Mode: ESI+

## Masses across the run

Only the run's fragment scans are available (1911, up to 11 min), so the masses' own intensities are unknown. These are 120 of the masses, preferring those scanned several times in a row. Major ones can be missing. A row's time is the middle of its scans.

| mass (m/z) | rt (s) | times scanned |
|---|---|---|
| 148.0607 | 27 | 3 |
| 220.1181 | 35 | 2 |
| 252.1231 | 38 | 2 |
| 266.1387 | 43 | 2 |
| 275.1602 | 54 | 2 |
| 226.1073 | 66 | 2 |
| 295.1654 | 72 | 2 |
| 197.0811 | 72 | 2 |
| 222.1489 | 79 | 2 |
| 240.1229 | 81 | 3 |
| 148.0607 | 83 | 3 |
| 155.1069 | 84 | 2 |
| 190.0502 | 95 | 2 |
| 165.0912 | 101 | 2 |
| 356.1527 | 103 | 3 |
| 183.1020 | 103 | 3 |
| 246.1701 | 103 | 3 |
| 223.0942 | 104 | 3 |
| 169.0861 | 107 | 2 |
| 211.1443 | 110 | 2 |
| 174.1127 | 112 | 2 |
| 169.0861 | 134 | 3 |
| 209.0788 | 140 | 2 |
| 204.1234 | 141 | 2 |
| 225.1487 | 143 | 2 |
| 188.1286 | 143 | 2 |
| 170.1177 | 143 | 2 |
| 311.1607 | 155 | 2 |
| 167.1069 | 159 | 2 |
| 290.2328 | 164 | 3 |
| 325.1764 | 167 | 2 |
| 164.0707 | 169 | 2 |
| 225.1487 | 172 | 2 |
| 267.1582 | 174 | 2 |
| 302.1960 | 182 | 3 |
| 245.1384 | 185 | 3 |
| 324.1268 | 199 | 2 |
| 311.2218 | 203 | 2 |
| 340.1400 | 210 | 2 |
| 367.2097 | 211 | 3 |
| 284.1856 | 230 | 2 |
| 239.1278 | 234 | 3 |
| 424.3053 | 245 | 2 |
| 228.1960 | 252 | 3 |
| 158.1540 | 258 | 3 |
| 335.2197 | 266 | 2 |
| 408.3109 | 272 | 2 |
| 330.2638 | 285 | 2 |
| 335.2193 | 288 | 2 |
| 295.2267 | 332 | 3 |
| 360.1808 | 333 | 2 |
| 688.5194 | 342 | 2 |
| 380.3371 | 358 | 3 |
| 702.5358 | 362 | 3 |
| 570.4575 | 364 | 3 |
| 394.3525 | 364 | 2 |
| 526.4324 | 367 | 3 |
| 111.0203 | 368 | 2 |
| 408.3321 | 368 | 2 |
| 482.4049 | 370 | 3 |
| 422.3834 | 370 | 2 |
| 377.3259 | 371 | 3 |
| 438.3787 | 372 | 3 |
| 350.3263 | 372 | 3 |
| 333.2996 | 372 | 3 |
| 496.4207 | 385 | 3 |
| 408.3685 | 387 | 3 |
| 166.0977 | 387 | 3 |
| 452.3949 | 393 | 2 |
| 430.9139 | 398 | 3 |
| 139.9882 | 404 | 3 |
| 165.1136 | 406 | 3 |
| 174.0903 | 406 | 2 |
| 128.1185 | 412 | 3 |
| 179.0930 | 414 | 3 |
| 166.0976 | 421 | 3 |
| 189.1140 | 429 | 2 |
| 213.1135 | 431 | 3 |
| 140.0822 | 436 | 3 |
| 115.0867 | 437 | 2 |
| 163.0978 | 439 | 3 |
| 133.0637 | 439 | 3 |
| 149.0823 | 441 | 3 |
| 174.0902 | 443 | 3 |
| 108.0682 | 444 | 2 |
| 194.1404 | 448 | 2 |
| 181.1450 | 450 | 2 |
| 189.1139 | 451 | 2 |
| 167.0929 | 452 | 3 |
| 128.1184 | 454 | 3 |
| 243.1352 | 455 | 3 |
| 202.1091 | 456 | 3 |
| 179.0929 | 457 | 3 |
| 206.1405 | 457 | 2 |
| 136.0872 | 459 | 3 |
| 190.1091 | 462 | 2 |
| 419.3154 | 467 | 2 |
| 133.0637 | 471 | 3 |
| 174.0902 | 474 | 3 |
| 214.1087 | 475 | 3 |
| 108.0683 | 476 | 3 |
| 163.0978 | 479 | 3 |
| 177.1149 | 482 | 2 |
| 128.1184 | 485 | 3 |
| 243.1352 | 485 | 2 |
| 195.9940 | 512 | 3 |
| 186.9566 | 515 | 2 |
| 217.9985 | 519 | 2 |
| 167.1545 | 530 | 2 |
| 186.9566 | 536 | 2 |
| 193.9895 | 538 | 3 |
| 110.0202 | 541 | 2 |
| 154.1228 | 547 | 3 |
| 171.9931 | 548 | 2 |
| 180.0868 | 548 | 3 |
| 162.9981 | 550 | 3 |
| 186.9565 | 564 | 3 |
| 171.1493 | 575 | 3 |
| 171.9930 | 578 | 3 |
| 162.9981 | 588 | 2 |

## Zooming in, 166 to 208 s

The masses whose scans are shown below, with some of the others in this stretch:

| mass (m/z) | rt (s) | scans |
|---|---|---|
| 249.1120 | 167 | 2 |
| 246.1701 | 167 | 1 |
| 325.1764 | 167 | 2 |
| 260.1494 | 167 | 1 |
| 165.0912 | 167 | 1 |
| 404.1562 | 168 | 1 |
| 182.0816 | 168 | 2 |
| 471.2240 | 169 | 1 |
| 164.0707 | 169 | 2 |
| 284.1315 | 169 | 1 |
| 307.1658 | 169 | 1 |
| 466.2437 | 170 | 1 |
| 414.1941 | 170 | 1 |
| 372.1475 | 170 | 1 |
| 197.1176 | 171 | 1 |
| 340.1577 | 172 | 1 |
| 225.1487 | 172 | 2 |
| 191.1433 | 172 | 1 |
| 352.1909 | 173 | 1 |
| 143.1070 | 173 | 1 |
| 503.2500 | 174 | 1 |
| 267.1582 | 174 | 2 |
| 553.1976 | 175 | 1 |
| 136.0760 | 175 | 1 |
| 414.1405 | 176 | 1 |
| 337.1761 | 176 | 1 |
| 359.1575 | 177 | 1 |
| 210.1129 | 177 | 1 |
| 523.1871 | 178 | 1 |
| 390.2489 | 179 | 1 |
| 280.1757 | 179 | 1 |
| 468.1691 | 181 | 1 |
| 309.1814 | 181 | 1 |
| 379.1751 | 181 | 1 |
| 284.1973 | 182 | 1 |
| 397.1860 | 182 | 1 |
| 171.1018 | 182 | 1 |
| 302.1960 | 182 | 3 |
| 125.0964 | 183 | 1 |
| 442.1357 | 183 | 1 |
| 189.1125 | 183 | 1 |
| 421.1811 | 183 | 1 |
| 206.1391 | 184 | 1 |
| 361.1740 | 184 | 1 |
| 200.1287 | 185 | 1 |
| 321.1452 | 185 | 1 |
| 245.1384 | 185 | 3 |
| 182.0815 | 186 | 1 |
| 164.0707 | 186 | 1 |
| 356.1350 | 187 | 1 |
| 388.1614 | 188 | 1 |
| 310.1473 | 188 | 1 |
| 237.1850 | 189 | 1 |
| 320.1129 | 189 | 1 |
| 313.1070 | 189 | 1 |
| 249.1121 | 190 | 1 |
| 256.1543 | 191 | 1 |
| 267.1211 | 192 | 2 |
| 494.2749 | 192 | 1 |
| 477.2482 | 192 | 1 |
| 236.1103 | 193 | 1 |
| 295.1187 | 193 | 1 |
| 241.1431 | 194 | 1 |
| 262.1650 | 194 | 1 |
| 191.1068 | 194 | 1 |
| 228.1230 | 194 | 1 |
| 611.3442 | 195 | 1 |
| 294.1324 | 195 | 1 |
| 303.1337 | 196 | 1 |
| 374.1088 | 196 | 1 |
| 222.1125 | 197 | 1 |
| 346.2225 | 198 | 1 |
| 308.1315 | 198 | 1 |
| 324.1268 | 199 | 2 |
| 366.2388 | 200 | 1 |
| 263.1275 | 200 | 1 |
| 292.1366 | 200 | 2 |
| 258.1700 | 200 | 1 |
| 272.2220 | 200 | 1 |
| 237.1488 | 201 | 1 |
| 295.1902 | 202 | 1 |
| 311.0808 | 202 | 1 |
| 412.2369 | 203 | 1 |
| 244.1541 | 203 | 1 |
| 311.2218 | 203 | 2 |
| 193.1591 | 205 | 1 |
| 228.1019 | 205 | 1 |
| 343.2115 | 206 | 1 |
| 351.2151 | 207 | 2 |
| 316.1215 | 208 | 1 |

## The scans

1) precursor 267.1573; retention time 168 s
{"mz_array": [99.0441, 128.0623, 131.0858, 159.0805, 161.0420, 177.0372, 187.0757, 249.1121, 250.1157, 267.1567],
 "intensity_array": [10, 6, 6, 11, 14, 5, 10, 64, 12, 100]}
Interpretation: Tentative composition C13H24NaO4+. This scan alone may not settle the call.

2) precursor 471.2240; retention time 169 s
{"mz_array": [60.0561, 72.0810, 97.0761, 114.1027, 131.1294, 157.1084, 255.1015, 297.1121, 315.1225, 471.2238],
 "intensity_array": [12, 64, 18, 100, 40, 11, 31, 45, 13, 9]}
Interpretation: Tentative composition C24H31N4O6+. Confidence 0.59.
Assigned peaks:
471.2238 = precursor
315.1225 = C18H19O5+
297.1121 = C18H17O4+
255.1015 = C16H15O3+
157.1084 = C6H13N4O+
131.1294 = C5H15N4+
114.1027 = C5H12N3+
97.0761 = C5H9N2+
72.0810 = C4H10N+

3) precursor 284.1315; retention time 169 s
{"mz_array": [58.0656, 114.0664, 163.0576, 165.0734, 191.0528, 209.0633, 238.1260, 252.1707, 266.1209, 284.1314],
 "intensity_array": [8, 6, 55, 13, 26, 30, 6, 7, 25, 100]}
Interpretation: Ion C14H22NO3S+, likely [M+H]+ of C14H21NO3S; structure open. Confidence 0.82.
Assigned peaks:
284.1314 = precursor
266.1209 = C14H20NO2S+ loss of H2O
238.1260 = C13H20NOS+ loss of CH2O2
209.0633 = C11H13O2S+ loss of C3H9NO
191.0528 = C11H11OS+
165.0734 = C10H13S+
163.0576 = C10H11S+
58.0656 = C3H8N+

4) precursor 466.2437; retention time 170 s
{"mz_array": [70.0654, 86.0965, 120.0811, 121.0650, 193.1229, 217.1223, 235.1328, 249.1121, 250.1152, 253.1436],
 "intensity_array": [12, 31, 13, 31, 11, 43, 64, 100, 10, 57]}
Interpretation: Tentative composition C24H36NO8+. Confidence 0.77.
Assigned peaks:
253.1436 = C14H21O4+
249.1121 = C14H17O4+
235.1328 = C14H19O3+
217.1223 = C14H17O2+
193.1229 = C12H17O2+
121.0650 = C8H9O+

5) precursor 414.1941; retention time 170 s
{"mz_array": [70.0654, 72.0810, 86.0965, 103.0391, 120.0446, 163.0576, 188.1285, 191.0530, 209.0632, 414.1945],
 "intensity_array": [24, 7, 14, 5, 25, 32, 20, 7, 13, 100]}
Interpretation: Low-mass fragments fit 103.0391 C4H7O3+, 86.0965 C5H12N+, 72.0810 C4H10N+, 70.0654 C4H8N+.

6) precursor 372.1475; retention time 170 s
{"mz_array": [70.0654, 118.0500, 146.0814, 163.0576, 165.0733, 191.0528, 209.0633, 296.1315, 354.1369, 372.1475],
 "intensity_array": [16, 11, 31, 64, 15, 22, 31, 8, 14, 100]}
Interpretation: Tentative composition C17H26NO6S+. Confidence 0.59.
Assigned peaks:
372.1475 = precursor
354.1369 = C17H24NO5S+ loss of H2O
296.1315 = C15H22NO3S+ loss of C2H4O3
209.0633 = C11H13O2S+
191.0528 = C11H11OS+
165.0733 = C10H13S+
163.0576 = C10H11S+
146.0814 = C6H12NO3+
118.0500 = C4H8NO3+
70.0654 = C4H8N+

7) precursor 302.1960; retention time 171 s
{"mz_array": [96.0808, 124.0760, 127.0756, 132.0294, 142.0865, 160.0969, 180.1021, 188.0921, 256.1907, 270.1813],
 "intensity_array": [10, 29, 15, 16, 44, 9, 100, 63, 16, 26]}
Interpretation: Composition C15H28NO5+; not identified further. This scan alone may not settle the call. Confidence 0.92.
Assigned peaks:
256.1907 = C14H26NO3+ loss of CH2O2
188.0921 = C8H14NO4+
160.0969 = C7H14NO3+
142.0865 = C7H12NO2+
132.0294 = C4H6NO4+
127.0756 = C7H11O2+
124.0760 = C7H10NO+
96.0808 = C6H10N+

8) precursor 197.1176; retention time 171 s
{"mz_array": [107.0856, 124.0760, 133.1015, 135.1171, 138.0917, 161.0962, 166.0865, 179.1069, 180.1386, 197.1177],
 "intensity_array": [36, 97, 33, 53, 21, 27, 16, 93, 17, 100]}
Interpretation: Composition C11H17O3+; not identified further. Confidence 1.00.
Assigned peaks:
197.1177 = precursor
179.1069 = C11H15O2+ loss of H2O
161.0962 = C11H13O+ loss of 2 H2O
135.1171 = C10H15+ loss of CH2O3
133.1015 = C10H13+ loss of CH2O2 + H2O
107.0856 = C8H11+ loss of C3H6O3

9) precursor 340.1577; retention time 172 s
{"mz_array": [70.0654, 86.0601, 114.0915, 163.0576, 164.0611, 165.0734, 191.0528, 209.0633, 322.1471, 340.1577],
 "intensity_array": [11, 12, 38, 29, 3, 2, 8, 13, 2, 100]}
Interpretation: Ion C17H26NO4S+, likely [M+H]+ of C17H25NO4S; structure open. Confidence 0.74.
Assigned peaks:
340.1577 = precursor
322.1471 = C17H24NO3S+ loss of H2O
209.0633 = C11H13O2S+
191.0528 = C11H11OS+
165.0734 = C10H13S+
163.0576 = C10H11S+
114.0915 = C6H12NO+
86.0601 = C4H8NO+
70.0654 = C4H8N+

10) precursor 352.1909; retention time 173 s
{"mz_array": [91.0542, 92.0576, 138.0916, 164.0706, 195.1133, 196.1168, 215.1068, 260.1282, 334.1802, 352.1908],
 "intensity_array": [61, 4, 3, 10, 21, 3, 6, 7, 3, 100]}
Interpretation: Composition C22H26NO3+; not identified further. Confidence 1.00.
Assigned peaks:
352.1908 = precursor
334.1802 = C22H24NO2+ loss of H2O
260.1282 = C15H18NO3+ loss of C7H8
215.1068 = C14H15O2+
164.0706 = C9H10NO2+
138.0916 = C8H12NO+
91.0542 = C7H7+

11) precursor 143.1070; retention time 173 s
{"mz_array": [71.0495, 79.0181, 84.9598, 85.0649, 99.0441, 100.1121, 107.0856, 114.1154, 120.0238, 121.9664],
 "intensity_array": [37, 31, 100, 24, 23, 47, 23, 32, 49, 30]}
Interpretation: Tentative composition C8H15O2+. Some main peaks are unassigned, so the spectrum may be mixed.

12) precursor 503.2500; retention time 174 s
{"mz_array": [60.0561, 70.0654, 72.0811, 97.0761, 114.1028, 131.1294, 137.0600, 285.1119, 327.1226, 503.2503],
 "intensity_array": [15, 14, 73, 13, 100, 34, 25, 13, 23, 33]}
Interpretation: Ion C25H35N4O7+, likely [M+H]+ of C25H34N4O7; structure open. Confidence 0.95.
Assigned peaks:
503.2503 = precursor
327.1226 = C19H19O5+
285.1119 = C17H17O4+
137.0600 = C8H9O2+
131.1294 = C5H15N4+
114.1028 = C5H12N3+
97.0761 = C5H9N2+
72.0811 = C4H10N+
70.0654 = C4H8N+

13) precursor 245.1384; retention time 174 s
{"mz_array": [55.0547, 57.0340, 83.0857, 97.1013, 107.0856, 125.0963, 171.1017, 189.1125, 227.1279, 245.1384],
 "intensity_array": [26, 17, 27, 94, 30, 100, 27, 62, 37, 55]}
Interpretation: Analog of Azelaic acid (O=C(O)CCCCCCCC(=O)O); mass difference +56.0262, +C3H4O. So [M+H]+ of C12H20O5. The formula is firmer than the structure.
Assigned peaks:
245.1384 = precursor
227.1279 = C12H19O4+ loss of H2O
189.1125 = C9H17O4+ loss of C3H4O
171.1017 = C9H15O3+ loss of C3H6O2
125.0963 = C8H13O+
107.0856 = C8H11+
97.1013 = C7H13+
83.0857 = C6H11+
55.0547 = C4H7+

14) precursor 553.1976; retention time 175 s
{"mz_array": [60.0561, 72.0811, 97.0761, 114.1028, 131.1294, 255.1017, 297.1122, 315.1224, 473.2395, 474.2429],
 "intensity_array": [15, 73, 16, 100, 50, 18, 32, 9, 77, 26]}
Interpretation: Neutral losses: SO3 to 473.2395. Low-mass fragments fit 131.1294 C5H15N4+, 114.1028 C5H12N3+, 97.0761 C5H9N2+, 72.0811 C4H10N+.

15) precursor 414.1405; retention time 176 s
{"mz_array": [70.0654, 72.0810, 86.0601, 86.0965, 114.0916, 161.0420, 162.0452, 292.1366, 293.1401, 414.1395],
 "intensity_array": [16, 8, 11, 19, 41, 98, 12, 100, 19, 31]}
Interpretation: Low-mass fragments fit 114.0916 C6H12NO+, 86.0965 C5H12N+, 86.0601 C4H8NO+, 72.0810 C4H10N+, 70.0654 C4H8N+. Tentative formulas, best first: C19H28NO5S2+, score 0.41.

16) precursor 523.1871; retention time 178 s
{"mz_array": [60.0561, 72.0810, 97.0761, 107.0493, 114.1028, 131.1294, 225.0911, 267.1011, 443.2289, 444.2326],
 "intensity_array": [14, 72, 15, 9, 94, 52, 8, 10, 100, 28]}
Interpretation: Low-mass fragments fit 131.1294 C5H15N4+, 114.1028 C5H12N3+, 107.0493 C7H7O+, 97.0761 C5H9N2+, 72.0810 C4H10N+.

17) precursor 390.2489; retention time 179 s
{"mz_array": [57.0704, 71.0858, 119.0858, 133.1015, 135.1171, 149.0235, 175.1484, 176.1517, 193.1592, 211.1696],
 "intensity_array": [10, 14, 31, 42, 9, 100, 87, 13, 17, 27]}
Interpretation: Ion C19H36NO7+, likely [M+NH4]+ of C19H32O7; structure open. Confidence 0.92.
Assigned peaks:
211.1696 = C13H23O2+
193.1592 = C13H21O+
175.1484 = C13H19+
149.0235 = C8H5O3+
135.1171 = C10H15+
133.1015 = C10H13+
119.0858 = C9H11+
71.0858 = C5H11+
57.0704 = C4H9+

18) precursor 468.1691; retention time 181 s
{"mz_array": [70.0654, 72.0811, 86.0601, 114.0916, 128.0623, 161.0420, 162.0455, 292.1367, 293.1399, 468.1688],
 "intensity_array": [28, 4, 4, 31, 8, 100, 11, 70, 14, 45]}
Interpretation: Composition C22H30NO8S+; not identified further. Confidence 0.99.
Assigned peaks:
468.1688 = precursor
292.1367 = C16H22NO2S+
161.0420 = C10H9S+
114.0916 = C6H12NO+
72.0811 = C4H10N+
70.0654 = C4H8N+

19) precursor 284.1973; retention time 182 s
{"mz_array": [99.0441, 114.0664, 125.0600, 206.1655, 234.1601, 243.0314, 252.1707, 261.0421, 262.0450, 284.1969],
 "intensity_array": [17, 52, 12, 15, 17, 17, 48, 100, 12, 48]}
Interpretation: Neutral losses: CH4O to 252.1707. Low-mass fragments fit 125.0600 C7H9O2+, 114.0664 C4H8N3O+, 99.0441 C5H7O2+.

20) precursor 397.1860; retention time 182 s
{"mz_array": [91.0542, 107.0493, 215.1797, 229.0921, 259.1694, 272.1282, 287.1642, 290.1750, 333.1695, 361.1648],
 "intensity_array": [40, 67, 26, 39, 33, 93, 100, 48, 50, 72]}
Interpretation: Neutral losses: 2 H2O to 361.1648, CH2O2 + H2O to 333.1695. Low-mass fragments fit 107.0493 C7H7O+, 91.0542 C7H7+.

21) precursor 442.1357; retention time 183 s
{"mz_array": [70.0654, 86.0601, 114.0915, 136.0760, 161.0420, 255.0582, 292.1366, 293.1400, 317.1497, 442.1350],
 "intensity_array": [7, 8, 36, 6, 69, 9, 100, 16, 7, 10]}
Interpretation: Low-mass fragments fit 136.0760 C8H10NO+, 114.0915 C6H12NO+, 86.0601 C4H8NO+, 70.0654 C4H8N+.

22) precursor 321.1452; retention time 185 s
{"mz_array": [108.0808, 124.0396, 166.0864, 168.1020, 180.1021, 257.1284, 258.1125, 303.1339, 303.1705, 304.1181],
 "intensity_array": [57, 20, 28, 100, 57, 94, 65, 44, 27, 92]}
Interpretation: Composition C16H21N2O5+; not identified further. Confidence 0.97.
Assigned peaks:
304.1181 = C16H18NO5+ loss of NH3
303.1339 = C16H19N2O4+ loss of H2O
258.1125 = C15H16NO3+ loss of CH5NO2
257.1284 = C15H17N2O2+ loss of CH2O2 + H2O
180.1021 = C10H14NO2+
168.1020 = C9H14NO2+
166.0864 = C9H12NO2+
124.0396 = C6H6NO2+
108.0808 = C7H10N+

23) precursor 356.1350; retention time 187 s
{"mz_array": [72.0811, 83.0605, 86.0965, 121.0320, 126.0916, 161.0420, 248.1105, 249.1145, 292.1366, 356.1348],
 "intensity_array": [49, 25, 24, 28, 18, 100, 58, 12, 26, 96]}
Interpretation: Low-mass fragments fit 126.0916 C7H12NO+, 86.0965 C5H12N+, 83.0605 C4H7N2+, 72.0811 C4H10N+. Tentative formulas, best first: C17H26NO3S2+, score 0.32.

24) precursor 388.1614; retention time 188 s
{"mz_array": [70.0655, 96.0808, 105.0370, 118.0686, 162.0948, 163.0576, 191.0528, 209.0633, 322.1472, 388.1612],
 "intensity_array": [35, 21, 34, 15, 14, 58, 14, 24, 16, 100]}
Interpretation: Tentative formulas, best first: C18H30NO4S2+, score 0.55. The first would be C18H29NO4S2 as [M+H]+. If C18H30NO4S2+: assigned product ions: 322.1472 C17H24NO3S+, 209.0633 C11H13O2S+, 191.0528 C11H11OS+, 163.0576 C10H11S+, 162.0948 C7H16NOS+, 118.0686 C5H12NS+, 105.0370 C4H9OS+, 96.0808 C6H10N+, 70.0655 C4H8N+.

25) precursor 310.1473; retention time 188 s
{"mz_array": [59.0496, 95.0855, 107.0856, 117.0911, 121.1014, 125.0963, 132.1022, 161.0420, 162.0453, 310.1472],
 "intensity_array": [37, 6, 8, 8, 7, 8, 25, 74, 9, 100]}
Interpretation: Ion C16H24NO3S+, likely [M+H]+ of C16H23NO3S; structure open. Confidence 0.86.
Assigned peaks:
310.1472 = precursor
161.0420 = C10H9S+
132.1022 = C6H14NO2+
125.0963 = C8H13O+
121.1014 = C9H13+
117.0911 = C6H13O2+
107.0856 = C8H11+
95.0855 = C7H11+
59.0496 = C3H7O+

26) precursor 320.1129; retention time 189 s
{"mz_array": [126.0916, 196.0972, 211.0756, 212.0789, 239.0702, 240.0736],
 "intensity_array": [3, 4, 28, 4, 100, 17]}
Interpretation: Ion C16H18NO6+, likely [M+NH4]+ of C16H14O6; structure open. Confidence 0.96.
Assigned peaks:
239.0702 = C15H11O3+
211.0756 = C14H11O2+
196.0972 = C10H14NO3+

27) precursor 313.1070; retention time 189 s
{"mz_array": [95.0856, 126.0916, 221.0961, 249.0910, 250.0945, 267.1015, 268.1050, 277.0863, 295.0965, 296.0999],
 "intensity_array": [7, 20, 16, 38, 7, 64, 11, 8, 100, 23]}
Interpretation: Tentative composition C18H17O5+. Another ion of the same compound would help confirm this. Confidence 0.87.
Assigned peaks:
295.0965 = C18H15O4+ loss of H2O
277.0863 = C18H13O3+ loss of 2 H2O
267.1015 = C17H15O3+ loss of CH2O2
249.0910 = C17H13O2+ loss of CH2O2 + H2O
221.0961 = C16H13O+ loss of C2H4O4
95.0856 = C7H11+

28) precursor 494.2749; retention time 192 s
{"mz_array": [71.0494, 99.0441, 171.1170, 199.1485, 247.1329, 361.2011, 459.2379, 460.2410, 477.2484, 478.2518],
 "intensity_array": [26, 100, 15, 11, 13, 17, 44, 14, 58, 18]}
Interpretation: Ion C26H40NO8+, likely [M+NH4]+ of C26H36O8; structure open. Confidence 0.99.
Assigned peaks:
477.2484 = C26H37O8+ loss of NH3
459.2379 = C26H35O7+ loss of H2O + NH3
361.2011 = C21H29O5+
247.1329 = C15H19O3+
199.1485 = C15H19+
171.1170 = C13H15+
99.0441 = C5H7O2+
71.0494 = C4H7O+

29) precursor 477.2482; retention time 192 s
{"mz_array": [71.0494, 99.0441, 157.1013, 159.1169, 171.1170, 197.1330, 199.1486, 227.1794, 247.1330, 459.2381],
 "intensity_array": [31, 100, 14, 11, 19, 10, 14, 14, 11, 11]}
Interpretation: Appears at about the same time as scan 28, and together they fit one molecule, C26H36O8, as [M+NH4]+ there and [M+H]+ here. So this ion is probably C26H37O8+.
Assigned peaks:
459.2381 = C26H35O7+ loss of H2O
247.1330 = C15H19O3+
227.1794 = C17H23+
199.1486 = C15H19+
197.1330 = C15H17+
171.1170 = C13H15+
159.1169 = C12H15+
157.1013 = C12H13+
99.0441 = C5H7O2+
71.0494 = C4H7O+

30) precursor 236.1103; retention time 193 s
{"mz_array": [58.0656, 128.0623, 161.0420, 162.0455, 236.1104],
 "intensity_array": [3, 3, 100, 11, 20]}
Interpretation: Composition C13H18NOS+; not identified further. Confidence 0.94. Class: Benzothiophenes.
Assigned peaks:
236.1104 = precursor
161.0420 = C10H9S+ loss of C3H9NO

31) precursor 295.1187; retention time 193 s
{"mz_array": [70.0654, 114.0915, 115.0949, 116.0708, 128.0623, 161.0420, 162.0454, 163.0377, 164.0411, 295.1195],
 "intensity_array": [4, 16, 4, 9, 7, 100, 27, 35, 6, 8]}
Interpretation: Low-mass fragments fit 116.0708 C5H10NO2+, 114.0915 C6H12NO+.

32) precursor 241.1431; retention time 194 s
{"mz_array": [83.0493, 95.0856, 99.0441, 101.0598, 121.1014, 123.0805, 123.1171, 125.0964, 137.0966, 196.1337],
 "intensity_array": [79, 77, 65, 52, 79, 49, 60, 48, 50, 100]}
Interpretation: Tentative composition C13H21O4+. Confidence 0.87.
Candidates for C13H20O4 [M+H]+, with the chance of each:
0.04 bis(prop-2-enyl) heptanedioate, C=CCOC(=O)CCCCCC(=O)OCC=C
0.03 C#CCOC(=O)CCCCCCCCC(=O)O (in silico)
0.03 9-acetyloxynona-2,7-dienyl acetate, CC(=O)OCC=CCCCC=CCOC(C)=O
0.90 other
Assigned peaks:
137.0966 = C9H13O+
125.0964 = C8H13O+
123.1171 = C9H15+
123.0805 = C8H11O+
121.1014 = C9H13+
101.0598 = C5H9O2+
99.0441 = C5H7O2+
95.0856 = C7H11+
83.0493 = C5H7O+

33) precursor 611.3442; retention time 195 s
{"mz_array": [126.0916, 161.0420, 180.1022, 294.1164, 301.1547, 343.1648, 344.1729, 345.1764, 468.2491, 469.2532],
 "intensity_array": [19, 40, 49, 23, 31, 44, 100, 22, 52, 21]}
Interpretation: Ion C33H47N4O7+, likely [M+H]+ of C33H46N4O7; structure open. Confidence 0.93.
Assigned peaks:
468.2491 = C26H34N3O5+
344.1729 = C19H24N2O4+•
343.1648 = C19H23N2O4+
301.1547 = C17H21N2O3+
180.1022 = C10H14NO2+
126.0916 = C7H12NO+

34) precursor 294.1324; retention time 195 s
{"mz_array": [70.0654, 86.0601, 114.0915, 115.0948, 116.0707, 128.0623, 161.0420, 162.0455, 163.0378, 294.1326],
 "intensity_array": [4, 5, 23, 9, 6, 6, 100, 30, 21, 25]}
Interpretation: Low-mass fragments fit 116.0707 C5H10NO2+, 114.0915 C6H12NO+.

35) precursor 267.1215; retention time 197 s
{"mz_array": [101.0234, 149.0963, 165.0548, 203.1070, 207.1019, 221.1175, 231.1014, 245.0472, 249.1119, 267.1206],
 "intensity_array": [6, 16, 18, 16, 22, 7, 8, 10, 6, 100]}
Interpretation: Ion C12H20NaO5+, likely [M+Na]+ of C12H20O5; structure open. Another ion of the same compound would help confirm this. Confidence 0.81.
Assigned peaks:
267.1206 = precursor
207.1019 = C12H15O3+
165.0548 = C9H9O3+
149.0963 = C10H13O+
101.0234 = C4H5O3+

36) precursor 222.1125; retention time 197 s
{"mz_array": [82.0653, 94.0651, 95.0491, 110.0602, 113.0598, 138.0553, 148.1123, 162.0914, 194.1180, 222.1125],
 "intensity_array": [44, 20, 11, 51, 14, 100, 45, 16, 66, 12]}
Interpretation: Ion C12H16NO3+, likely [M+H]+ of C12H15NO3; structure open. Confidence 0.78.
Candidates for C12H15NO3 [M+H]+, with the chance of each:
0.42 CCC(C)C1C(=O)OCc2ccc(C=O)n21
0.03 Cc1ccc(C=O)n1C1C(=O)OC(C)C1C (in silico)
0.55 other
Assigned peaks:
222.1125 = precursor
194.1180 = C11H16NO2+ loss of CO
162.0914 = C10H12NO+ loss of C2H4O2
148.1123 = C10H14N+ loss of C2H2O3
138.0553 = C7H8NO2+ loss of C5H8O
113.0598 = C6H9O2+
110.0602 = C6H8NO+
95.0491 = C6H7O+
94.0651 = C6H8N+
82.0653 = C5H8N+

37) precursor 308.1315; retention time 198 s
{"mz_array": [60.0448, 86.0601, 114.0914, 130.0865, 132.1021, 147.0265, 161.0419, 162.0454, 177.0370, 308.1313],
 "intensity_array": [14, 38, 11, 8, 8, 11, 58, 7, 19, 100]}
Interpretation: Ion C16H22NO3S+, likely [M+H]+ of C16H21NO3S; structure open. Confidence 0.87. Class: Benzothiophenes.
Assigned peaks:
308.1313 = precursor
177.0370 = C10H9OS+
161.0419 = C10H9S+
147.0265 = C9H7S+
132.1021 = C6H14NO2+
130.0865 = C6H12NO2+
114.0914 = C6H12NO+
86.0601 = C4H8NO+
60.0448 = C2H6NO+

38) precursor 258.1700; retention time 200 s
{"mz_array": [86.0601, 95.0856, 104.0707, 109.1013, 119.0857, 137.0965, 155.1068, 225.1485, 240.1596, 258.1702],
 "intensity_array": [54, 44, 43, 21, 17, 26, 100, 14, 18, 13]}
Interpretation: Ion C13H24NO4+, likely [M+H]+ of C13H23NO4; structure open. Confidence 0.88.
Assigned peaks:
258.1702 = precursor
240.1596 = C13H22NO3+ loss of H2O
155.1068 = C9H15O2+
137.0965 = C9H13O+
119.0857 = C9H11+
109.1013 = C8H13+
104.0707 = C4H10NO2+
95.0856 = C7H11+
86.0601 = C4H8NO+

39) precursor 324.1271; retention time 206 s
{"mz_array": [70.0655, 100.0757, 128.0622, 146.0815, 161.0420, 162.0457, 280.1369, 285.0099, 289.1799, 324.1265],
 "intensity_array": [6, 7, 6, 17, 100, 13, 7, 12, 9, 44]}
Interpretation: Ion C16H22NO4S+, likely [M+H]+ of C16H21NO4S; structure open. Confidence 0.71.
Assigned peaks:
324.1265 = precursor
280.1369 = C15H22NO2S+ loss of CO2
161.0420 = C10H9S+
146.0815 = C6H12NO3+
100.0757 = C5H10NO+
70.0655 = C4H8N+

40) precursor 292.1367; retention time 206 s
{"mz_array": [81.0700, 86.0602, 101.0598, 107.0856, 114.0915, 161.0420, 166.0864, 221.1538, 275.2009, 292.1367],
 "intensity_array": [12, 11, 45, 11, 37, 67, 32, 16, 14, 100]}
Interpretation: [M+H]+ of C16H21NO2S, probably Edonerpic, OC1CN(CCCOCCc2ccc3sccc3c2)C1. Confidence 0.82. Class: Benzothiophenes.
Candidates for C16H21NO2S [M+H]+, with the chance of each:
0.82 Edonerpic, OC1CN(CCCOCCc2ccc3sccc3c2)C1
0.18 other
Assigned peaks:
292.1367 = precursor
221.1538 = C14H21O2+ loss of C2HNS
166.0864 = C9H12NO2+
161.0420 = C10H9S+ from *CCc1ccc2sccc2c1
114.0915 = C6H12NO+ from *CCCN1CC(O)C1
107.0856 = C8H11+
101.0598 = C5H9O2+
86.0602 = C4H8NO+ from *CN1CC(O)C1
81.0700 = C6H9+

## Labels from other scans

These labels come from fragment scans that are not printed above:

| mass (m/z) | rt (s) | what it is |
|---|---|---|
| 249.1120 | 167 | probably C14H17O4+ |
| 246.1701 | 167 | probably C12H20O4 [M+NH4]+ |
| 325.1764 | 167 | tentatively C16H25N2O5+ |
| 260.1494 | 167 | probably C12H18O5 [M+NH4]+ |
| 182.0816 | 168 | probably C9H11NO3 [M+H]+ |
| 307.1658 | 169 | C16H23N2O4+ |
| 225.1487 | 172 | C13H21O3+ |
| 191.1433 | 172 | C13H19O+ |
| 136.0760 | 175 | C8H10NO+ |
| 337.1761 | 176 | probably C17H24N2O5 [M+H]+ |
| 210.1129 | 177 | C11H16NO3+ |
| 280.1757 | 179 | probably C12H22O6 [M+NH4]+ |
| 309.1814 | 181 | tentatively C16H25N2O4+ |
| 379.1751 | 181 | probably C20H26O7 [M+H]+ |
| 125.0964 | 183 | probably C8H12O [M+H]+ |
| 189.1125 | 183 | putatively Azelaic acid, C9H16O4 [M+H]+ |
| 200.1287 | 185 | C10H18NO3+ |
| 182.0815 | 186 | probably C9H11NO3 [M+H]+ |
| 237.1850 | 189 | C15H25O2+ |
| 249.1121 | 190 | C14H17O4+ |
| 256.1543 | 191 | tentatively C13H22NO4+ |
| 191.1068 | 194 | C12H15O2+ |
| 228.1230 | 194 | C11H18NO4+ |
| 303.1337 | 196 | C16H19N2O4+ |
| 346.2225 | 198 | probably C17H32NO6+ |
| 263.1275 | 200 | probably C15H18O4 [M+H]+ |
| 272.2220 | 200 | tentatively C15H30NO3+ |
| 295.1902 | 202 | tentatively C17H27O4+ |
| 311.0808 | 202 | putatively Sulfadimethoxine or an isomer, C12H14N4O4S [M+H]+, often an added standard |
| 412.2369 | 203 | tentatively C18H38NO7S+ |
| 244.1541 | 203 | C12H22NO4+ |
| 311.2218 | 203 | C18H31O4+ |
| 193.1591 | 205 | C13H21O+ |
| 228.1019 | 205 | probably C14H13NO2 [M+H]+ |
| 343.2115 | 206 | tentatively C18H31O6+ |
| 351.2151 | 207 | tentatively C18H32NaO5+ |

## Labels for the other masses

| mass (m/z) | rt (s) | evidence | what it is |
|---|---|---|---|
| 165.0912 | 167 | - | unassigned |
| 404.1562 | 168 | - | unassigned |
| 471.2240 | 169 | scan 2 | tentatively C24H31N4O6+ |
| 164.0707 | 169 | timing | probably [M+H-H2O]+ of the molecule that gives 182.0816 (C9H11NO3) |
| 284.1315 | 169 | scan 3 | probably C14H21NO3S [M+H]+ |
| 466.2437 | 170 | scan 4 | tentatively C24H36NO8+ |
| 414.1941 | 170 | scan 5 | unassigned |
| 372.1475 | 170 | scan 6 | tentatively C17H26NO6S+ |
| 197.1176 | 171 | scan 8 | C11H17O3+ |
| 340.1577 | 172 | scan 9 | probably C17H25NO4S [M+H]+ |
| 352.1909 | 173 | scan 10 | C22H26NO3+ |
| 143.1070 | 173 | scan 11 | tentatively C8H15O2+ (the spectrum may be mixed) |
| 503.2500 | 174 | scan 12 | probably C25H34N4O7 [M+H]+ |
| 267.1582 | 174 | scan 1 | tentatively C13H24NaO4+ |
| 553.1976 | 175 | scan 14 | unassigned |
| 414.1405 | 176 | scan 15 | unassigned |
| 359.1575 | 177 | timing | probably [M+Na]+ of the molecule that gives 337.1761 (C17H24N2O5) |
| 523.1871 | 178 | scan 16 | unassigned |
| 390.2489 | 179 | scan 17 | probably C19H32O7 [M+NH4]+ |
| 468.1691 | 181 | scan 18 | C22H30NO8S+ |
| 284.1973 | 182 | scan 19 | unassigned |
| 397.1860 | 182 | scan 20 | unassigned |
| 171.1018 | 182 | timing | probably [M+H-H2O]+ of the molecule that gives 189.1125 (putatively Azelaic acid) |
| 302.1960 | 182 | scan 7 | probably C15H28NO5+ |
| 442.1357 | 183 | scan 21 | unassigned |
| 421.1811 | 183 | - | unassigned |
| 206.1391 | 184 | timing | probably [M+NH4]+ of the molecule that gives 189.1125 (putatively Azelaic acid) |
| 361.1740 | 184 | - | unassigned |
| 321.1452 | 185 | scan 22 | C16H21N2O5+ |
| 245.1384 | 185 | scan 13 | probably C12H20O5 [M+H]+ |
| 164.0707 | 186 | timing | probably [M+H-H2O]+ of the molecule that gives 182.0815 (C9H11NO3) |
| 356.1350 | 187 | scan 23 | unassigned |
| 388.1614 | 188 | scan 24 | unassigned |
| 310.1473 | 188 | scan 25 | probably C16H23NO3S [M+H]+ |
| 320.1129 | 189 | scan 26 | probably C16H14O6 [M+NH4]+ |
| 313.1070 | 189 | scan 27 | tentatively C18H17O5+ |
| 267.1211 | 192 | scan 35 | probably C12H20O5 [M+Na]+ |
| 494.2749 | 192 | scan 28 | probably C26H36O8 [M+NH4]+ |
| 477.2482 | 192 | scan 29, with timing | probably [M+H]+ of the molecule that gives 494.2749 (C26H36O8) |
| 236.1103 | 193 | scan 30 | C13H18NOS+ |
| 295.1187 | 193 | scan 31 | unassigned |
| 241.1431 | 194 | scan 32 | tentatively C13H21O4+ |
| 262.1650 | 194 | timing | probably [M+NH4]+ of the molecule that gives 267.1211 (C12H20O5) |
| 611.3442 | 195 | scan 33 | probably C33H46N4O7 [M+H]+ |
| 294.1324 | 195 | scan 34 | unassigned |
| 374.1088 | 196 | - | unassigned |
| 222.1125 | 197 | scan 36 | probably C12H15NO3 [M+H]+ |
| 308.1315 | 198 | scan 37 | probably C16H21NO3S [M+H]+ |
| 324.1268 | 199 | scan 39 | probably C16H21NO4S [M+H]+ |
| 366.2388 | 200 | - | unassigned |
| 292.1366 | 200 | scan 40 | likely Edonerpic, C16H21NO2S [M+H]+ |
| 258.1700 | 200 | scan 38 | probably C13H23NO4 [M+H]+ |
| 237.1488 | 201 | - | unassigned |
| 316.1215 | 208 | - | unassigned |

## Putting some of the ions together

- At 168 s, 2 masses probably come from one molecule, C9H11NO3: 182.0816 [M+H]+ and 164.0707 [M+H-H2O]+.
- At 176 s, 2 masses probably come from one molecule, C17H24N2O5: 337.1761 [M+H]+ and 359.1575 [M+Na]+.
- At 183 s, 3 masses probably come from one molecule, putatively Azelaic acid (C9H16O4): 189.1125 [M+H]+, 206.1391 [M+NH4]+ and 171.1018 [M+H-H2O]+.
- At 186 s, 2 masses probably come from one molecule, C9H11NO3: 182.0815 [M+H]+ and 164.0707 [M+H-H2O]+.
- At 192 s, 2 masses probably come from one molecule, C12H20O5: 267.1211 [M+Na]+ and 262.1650 [M+NH4]+.
- At 192 s, 2 masses probably come from one molecule, C26H36O8: 494.2749 [M+NH4]+ and 477.2482 [M+H]+.